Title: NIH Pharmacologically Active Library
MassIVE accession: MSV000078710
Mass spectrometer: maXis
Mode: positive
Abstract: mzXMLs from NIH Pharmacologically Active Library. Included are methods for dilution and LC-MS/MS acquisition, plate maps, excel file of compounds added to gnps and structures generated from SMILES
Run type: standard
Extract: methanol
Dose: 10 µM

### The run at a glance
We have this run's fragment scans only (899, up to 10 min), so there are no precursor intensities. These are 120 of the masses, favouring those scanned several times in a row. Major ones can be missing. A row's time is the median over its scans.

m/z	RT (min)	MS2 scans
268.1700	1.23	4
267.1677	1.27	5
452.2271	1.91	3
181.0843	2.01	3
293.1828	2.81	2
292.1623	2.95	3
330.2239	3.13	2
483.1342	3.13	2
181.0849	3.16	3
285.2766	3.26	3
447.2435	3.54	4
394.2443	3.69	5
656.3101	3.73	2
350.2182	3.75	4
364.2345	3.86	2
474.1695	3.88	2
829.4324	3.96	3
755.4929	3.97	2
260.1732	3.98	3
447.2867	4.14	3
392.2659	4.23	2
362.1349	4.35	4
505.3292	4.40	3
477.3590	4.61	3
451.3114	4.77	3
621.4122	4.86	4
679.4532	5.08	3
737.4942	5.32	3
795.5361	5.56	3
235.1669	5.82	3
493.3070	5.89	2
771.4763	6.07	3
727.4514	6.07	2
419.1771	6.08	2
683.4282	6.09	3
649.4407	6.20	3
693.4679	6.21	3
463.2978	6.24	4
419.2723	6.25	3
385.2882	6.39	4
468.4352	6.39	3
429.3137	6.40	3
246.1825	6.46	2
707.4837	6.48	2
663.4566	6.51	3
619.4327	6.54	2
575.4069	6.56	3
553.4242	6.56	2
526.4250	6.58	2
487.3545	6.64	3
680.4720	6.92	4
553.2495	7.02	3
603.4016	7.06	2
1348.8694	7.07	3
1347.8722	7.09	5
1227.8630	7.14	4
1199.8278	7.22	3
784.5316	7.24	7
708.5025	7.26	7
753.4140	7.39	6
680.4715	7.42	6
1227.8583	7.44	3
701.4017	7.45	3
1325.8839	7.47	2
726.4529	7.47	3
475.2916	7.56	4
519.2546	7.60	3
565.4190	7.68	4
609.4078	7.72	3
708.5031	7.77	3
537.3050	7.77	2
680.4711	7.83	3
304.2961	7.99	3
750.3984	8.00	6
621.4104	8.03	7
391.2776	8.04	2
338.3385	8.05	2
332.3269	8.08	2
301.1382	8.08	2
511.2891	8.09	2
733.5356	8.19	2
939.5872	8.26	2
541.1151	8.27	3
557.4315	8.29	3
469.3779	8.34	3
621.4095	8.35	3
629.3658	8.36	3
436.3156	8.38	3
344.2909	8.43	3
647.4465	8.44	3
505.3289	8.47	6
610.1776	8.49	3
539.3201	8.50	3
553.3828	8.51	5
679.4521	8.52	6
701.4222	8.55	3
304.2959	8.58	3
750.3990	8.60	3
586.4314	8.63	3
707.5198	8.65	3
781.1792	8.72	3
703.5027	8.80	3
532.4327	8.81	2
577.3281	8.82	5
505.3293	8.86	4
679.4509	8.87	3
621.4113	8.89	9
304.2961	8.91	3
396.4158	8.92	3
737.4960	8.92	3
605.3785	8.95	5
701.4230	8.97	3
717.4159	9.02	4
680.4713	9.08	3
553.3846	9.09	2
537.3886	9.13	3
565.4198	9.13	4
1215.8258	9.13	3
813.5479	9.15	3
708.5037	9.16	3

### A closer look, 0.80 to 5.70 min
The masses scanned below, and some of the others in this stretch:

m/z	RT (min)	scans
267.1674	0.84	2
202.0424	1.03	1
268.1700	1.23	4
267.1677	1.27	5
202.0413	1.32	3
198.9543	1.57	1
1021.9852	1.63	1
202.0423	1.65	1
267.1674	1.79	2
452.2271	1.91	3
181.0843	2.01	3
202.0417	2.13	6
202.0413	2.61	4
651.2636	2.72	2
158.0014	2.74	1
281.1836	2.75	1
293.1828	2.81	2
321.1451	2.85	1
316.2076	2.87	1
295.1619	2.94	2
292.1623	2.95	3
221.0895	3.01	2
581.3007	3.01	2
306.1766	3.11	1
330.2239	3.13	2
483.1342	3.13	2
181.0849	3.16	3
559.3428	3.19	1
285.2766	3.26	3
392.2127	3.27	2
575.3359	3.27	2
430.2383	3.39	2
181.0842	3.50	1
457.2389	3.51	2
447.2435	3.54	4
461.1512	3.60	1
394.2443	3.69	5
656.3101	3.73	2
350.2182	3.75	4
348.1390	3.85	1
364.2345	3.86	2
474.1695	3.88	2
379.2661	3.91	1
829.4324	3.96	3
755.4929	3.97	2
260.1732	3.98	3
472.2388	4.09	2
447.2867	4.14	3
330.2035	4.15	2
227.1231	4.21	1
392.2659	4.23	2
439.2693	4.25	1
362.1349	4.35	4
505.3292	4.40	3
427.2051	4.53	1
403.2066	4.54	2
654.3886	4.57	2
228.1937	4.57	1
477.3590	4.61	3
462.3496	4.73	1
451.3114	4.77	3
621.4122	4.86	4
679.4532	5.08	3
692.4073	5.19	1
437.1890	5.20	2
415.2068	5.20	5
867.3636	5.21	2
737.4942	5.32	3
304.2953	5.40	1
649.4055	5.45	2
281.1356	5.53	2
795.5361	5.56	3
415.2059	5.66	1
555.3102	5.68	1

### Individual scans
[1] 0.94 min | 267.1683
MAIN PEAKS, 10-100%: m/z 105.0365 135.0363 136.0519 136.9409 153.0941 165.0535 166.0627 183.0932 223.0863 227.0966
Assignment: [M+H]+ of C14H22N2O3; best candidate, uncertain: Trimetazidine, COc1ccc(CN2CCNCC2)c(OC)c1OC. Some main peaks are unassigned, so the spectrum may be mixed.

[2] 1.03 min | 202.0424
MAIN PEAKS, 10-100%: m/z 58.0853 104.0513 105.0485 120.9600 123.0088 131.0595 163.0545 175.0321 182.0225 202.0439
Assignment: Neutral losses: HCN to 175.0321. [M+H]+ of C10H7N3S; best candidate, uncertain: Thiabendazole, c1ccc2[nH]c(-c3cscn3)nc2c1. Some main peaks are unassigned, so the spectrum may be mixed.

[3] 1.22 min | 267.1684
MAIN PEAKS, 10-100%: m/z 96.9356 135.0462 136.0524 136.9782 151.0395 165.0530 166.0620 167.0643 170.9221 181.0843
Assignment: [M+H]+ of C14H22N2O3, probably Trimetazidine, COc1ccc(CN2CCNCC2)c(OC)c1OC. Confidence 0.81. Likely class: Benzene and substituted derivatives.
Ranked candidates for C14H22N2O3 [M+H]+:
  Trimetazidine, COc1ccc(CN2CCNCC2)c(OC)c1OC, p=0.81
  not listed, p=0.19

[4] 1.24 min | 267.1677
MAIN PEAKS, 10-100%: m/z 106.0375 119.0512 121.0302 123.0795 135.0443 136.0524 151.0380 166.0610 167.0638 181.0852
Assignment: [M+H]+ of C14H22N2O3; best candidate, uncertain: Trimetazidine, COc1ccc(CN2CCNCC2)c(OC)c1OC. Confidence 0.61. Likely class: Benzene and substituted derivatives.
Ranked candidates for C14H22N2O3 [M+H]+:
  Trimetazidine, COc1ccc(CN2CCNCC2)c(OC)c1OC, p=0.61
  not listed, p=0.39

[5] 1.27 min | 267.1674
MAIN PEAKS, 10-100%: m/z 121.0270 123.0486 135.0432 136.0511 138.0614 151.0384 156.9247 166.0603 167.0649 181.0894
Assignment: [M+H]+ of C14H22N2O3, probably Trimetazidine, COc1ccc(CN2CCNCC2)c(OC)c1OC. Confidence 0.83. Likely class: Benzene and substituted derivatives.
Ranked candidates for C14H22N2O3 [M+H]+:
  Trimetazidine, COc1ccc(CN2CCNCC2)c(OC)c1OC, p=0.83
  not listed, p=0.17

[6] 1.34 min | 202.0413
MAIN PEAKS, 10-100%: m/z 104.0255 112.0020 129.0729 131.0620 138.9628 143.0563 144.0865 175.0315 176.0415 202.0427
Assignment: [M+H]+ of C10H7N3S, probably Thiabendazole, c1ccc2[nH]c(-c3cscn3)nc2c1.

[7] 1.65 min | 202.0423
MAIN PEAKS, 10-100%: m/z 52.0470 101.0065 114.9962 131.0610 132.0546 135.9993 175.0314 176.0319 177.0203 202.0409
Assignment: Neutral losses: HCN to 175.0314. [M+H]+ of C10H7N3S; best candidate, uncertain: Thiabendazole, c1ccc2[nH]c(-c3cscn3)nc2c1. Some main peaks are unassigned, so the spectrum may be mixed.

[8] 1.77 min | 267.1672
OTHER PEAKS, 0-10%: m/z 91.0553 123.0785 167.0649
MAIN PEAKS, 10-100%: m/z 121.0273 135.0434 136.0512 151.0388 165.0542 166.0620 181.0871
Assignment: [M+H]+ of C14H22N2O3, probably Trimetazidine, COc1ccc(CN2CCNCC2)c(OC)c1OC. Confidence 0.87. Likely class: Benzene and substituted derivatives.
Ranked candidates for C14H22N2O3 [M+H]+:
  Trimetazidine, COc1ccc(CN2CCNCC2)c(OC)c1OC, p=0.87
  not listed, p=0.13

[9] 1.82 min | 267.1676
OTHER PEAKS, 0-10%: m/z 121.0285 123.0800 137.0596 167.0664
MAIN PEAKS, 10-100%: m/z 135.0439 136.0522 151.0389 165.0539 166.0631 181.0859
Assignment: [M+H]+ of C14H22N2O3, probably Trimetazidine, COc1ccc(CN2CCNCC2)c(OC)c1OC. Confidence 0.87. Likely class: Benzene and substituted derivatives.
Ranked candidates for C14H22N2O3 [M+H]+:
  Trimetazidine, COc1ccc(CN2CCNCC2)c(OC)c1OC, p=0.87
  not listed, p=0.13

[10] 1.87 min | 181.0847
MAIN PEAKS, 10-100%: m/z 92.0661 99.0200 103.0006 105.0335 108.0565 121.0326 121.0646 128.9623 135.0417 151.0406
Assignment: Neutral losses: C2H6O to 135.0417. Composition C10H13O3+; not identified further. Possibly formed in the source. Some main peaks are unassigned, so the spectrum may be mixed.

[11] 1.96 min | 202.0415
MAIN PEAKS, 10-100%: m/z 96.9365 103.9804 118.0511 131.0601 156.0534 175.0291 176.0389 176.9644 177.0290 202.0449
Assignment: Neutral losses: HCN to 175.0291. [M+H]+ of C10H7N3S, probably Thiabendazole, c1ccc2[nH]c(-c3cscn3)nc2c1. Some main peaks are unassigned, so the spectrum may be mixed.

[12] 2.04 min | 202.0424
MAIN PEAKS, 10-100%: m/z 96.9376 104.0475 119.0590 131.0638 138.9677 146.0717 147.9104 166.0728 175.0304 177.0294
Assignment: Neutral losses: HCN to 175.0304. [M+H]+ of C10H7N3S, probably Thiabendazole, c1ccc2[nH]c(-c3cscn3)nc2c1.

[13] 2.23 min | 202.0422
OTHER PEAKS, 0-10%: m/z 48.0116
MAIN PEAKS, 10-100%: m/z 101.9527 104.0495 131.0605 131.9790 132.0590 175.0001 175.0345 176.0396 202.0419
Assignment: [M+H]+ of C10H7N3S; best candidate, uncertain: Thiabendazole, c1ccc2[nH]c(-c3cscn3)nc2c1. Confidence 0.69.
Ranked candidates for C10H7N3S [M+H]+:
  Thiabendazole, c1ccc2[nH]c(-c3cscn3)nc2c1, p=0.69
  not listed, p=0.31

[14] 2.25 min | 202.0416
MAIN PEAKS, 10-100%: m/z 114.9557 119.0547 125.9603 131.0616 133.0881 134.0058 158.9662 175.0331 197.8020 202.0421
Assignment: [M+H]+ of C10H7N3S, probably Thiabendazole, c1ccc2[nH]c(-c3cscn3)nc2c1.

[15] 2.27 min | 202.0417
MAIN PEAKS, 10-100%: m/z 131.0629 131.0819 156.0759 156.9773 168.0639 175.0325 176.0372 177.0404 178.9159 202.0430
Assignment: [M+H]+ of C10H7N3S, probably Thiabendazole, c1ccc2[nH]c(-c3cscn3)nc2c1. Some main peaks are unassigned, so the spectrum may be mixed.

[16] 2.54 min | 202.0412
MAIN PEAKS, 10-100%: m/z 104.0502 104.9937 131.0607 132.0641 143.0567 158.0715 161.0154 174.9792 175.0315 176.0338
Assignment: [M+H]+ of C10H7N3S; best candidate, uncertain: Thiabendazole, c1ccc2[nH]c(-c3cscn3)nc2c1. Confidence 0.61.
Ranked candidates for C10H7N3S [M+H]+:
  Thiabendazole, c1ccc2[nH]c(-c3cscn3)nc2c1, p=0.61
  not listed, p=0.39

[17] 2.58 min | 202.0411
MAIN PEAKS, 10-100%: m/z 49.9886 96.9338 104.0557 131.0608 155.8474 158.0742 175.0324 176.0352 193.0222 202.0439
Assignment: [M+H]+ of C10H7N3S; best candidate, uncertain: Thiabendazole, c1ccc2[nH]c(-c3cscn3)nc2c1.

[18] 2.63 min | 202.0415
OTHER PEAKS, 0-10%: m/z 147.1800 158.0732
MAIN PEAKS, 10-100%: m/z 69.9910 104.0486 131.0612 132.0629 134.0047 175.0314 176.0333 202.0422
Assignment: [M+H]+ of C10H7N3S; best candidate, uncertain: Thiabendazole, c1ccc2[nH]c(-c3cscn3)nc2c1. Confidence 0.61.
Ranked candidates for C10H7N3S [M+H]+:
  Thiabendazole, c1ccc2[nH]c(-c3cscn3)nc2c1, p=0.61
  not listed, p=0.39

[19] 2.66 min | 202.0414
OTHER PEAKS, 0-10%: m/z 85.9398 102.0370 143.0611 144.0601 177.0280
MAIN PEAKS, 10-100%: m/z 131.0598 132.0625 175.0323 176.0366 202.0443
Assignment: [M+H]+ of C10H7N3S; best candidate, uncertain: Thiabendazole, c1ccc2[nH]c(-c3cscn3)nc2c1. Confidence 0.61.
Ranked candidates for C10H7N3S [M+H]+:
  Thiabendazole, c1ccc2[nH]c(-c3cscn3)nc2c1, p=0.61
  not listed, p=0.39

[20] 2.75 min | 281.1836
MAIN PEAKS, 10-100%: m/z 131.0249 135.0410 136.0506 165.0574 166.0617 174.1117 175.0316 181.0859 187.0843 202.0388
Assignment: Tentative composition C15H25N2O3+. Some main peaks are unassigned, so the spectrum may be mixed.

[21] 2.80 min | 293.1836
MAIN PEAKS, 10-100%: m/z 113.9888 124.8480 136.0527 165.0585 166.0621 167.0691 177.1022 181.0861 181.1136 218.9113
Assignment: Likely formula C16H24N2O3 ([M+H]+, ion C16H25N2O3+). Confidence 0.84.
Ranked candidates for C16H24N2O3 [M+H]+:
  C=CN1CCN(Cc2ccc(OC)c(OC)c2OC)CC1 (in silico), p=0.11
  COc1ccc(CN2CC3CNCC3C2)c(OC)c1OC, p=0.07
  not listed, p=0.82

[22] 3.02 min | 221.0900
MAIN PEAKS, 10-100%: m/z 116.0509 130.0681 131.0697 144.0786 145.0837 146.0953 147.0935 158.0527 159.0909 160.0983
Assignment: Tentative composition C11H13N2O3+. Some main peaks are unassigned, so the spectrum may be mixed.

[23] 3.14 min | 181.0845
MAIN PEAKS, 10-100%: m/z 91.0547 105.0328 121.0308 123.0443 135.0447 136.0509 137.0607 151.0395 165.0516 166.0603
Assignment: Tentative composition C10H13O3+. Confidence 0.63.

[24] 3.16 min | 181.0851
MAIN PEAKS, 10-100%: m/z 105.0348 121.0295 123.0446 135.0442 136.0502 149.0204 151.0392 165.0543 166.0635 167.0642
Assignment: Tentative composition C10H13O3+. Confidence 0.80.

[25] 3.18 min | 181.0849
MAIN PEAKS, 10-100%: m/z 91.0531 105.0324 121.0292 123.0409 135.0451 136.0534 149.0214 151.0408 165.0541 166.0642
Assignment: Tentative composition C10H13O3+. Confidence 0.80.

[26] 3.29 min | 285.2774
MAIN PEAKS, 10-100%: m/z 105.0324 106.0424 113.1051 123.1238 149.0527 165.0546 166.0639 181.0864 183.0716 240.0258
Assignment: Tentative composition C18H37O2+. This scan alone may not settle the call. Some main peaks are unassigned, so the spectrum may be mixed.

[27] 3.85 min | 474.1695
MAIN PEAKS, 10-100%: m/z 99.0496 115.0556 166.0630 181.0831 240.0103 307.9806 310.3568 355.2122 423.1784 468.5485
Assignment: Tentative composition C28H28NO4S+. This scan alone may not settle the call. Some main peaks are unassigned, so the spectrum may be mixed.

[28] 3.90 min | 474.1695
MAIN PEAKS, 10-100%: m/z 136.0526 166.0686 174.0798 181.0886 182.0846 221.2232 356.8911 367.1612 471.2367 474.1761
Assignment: Tentative composition C28H28NO4S+. This scan alone may not settle the call.

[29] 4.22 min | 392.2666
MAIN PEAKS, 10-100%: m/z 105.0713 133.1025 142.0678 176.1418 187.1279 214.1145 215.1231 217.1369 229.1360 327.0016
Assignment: Tentative composition C25H34N3O+. Some main peaks are unassigned, so the spectrum may be mixed.

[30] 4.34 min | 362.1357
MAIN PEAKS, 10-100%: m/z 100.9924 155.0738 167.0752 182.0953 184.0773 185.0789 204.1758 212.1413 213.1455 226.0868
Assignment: [M+H]+ of C22H19NO4; best candidate, uncertain: CC(=O)Oc1ccc(C(c2ccc(OC(C)=O)cc2)c2ccccn2)cc1.

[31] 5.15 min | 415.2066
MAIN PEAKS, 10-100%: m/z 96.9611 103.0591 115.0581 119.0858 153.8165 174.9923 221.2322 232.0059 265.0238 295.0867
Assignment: Tentative composition C22H32NaO6+. This scan alone may not settle the call. Some main peaks are unassigned, so the spectrum may be mixed.

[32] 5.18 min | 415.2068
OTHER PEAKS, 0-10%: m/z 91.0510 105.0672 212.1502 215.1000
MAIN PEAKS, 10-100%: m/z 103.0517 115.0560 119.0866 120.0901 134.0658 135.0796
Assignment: Likely formula C22H32O6 ([M+Na]+, ion C22H32NaO6+). Confidence 0.74.

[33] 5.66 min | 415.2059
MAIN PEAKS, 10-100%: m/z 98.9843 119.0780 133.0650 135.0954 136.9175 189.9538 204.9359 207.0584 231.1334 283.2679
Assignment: Tentative composition C26H27N2O3+. This scan alone may not settle the call. Some main peaks are unassigned, so the spectrum may be mixed.

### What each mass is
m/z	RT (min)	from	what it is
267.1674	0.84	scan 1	tentatively Trimetazidine, C14H22N2O3 [M+H]+ (the spectrum may be mixed)
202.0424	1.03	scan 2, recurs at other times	tentatively Thiabendazole, C10H7N3S [M+H]+ (the spectrum may be mixed) (perhaps background, or a peak's tail)
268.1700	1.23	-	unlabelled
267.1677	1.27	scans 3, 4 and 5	likely Trimetazidine, C14H22N2O3 [M+H]+
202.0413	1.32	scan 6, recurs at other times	likely Thiabendazole, C10H7N3S [M+H]+ (perhaps background, or a peak's tail)
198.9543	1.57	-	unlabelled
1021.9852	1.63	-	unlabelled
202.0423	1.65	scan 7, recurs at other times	tentatively Thiabendazole, C10H7N3S [M+H]+ (the spectrum may be mixed) (perhaps background, or a peak's tail)
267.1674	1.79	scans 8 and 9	likely Trimetazidine, C14H22N2O3 [M+H]+
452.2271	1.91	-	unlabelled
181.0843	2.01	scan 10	probably C10H13O3+ (the spectrum may be mixed)
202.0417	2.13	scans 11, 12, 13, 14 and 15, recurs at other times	likely Thiabendazole, C10H7N3S [M+H]+ (the spectrum may be mixed) (perhaps background, or a peak's tail)
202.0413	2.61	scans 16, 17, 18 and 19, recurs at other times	tentatively Thiabendazole, C10H7N3S [M+H]+ (perhaps background, or a peak's tail)
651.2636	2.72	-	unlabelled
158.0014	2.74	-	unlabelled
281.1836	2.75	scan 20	tentatively C15H25N2O3+ (the spectrum may be mixed)
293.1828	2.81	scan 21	probably C16H24N2O3 [M+H]+
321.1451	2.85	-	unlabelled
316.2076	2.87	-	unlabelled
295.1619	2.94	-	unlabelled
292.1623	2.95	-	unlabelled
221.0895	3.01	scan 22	tentatively C11H13N2O3+ (the spectrum may be mixed)
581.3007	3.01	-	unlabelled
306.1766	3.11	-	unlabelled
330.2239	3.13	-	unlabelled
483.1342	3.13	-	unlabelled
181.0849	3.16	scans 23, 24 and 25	tentatively C10H13O3+
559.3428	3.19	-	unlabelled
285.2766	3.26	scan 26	tentatively C18H37O2+ (the spectrum may be mixed)
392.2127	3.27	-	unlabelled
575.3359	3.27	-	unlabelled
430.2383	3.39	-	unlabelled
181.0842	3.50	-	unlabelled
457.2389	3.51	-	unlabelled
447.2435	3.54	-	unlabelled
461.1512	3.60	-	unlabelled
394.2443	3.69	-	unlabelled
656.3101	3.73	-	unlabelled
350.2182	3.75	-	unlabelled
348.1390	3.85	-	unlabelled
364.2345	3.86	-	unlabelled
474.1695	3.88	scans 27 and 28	tentatively C28H28NO4S+ (the spectrum may be mixed)
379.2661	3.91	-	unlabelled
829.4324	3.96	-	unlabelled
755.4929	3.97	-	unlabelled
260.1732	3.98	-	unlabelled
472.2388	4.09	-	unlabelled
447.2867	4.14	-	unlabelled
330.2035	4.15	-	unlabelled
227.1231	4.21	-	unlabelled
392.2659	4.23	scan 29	tentatively C25H34N3O+ (the spectrum may be mixed)
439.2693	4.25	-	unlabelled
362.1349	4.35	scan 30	tentatively CC(=O)Oc1ccc(C(c2ccc(OC(C)=O)cc2)c2ccccn2)cc1, C22H19NO4 [M+H]+
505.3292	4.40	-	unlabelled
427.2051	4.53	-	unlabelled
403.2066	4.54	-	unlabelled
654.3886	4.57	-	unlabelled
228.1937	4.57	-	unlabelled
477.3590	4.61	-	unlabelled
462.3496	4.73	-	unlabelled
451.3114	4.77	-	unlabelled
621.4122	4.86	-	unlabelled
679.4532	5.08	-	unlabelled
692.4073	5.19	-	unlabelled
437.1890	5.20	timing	probably [M+2Na-H]+ of the molecule that gives 415.2068 (C22H32O6)
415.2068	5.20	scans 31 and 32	probably C22H32O6 [M+Na]+
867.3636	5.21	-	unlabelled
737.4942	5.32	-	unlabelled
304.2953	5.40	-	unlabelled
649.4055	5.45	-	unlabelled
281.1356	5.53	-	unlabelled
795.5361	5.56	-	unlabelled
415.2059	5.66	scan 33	tentatively C26H27N2O3+ (the spectrum may be mixed)
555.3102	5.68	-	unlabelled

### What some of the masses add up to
- At 5.20 min, 2 masses probably come from one molecule, C22H32O6: 415.2068 [M+Na]+ and 437.1890 [M+2Na-H]+.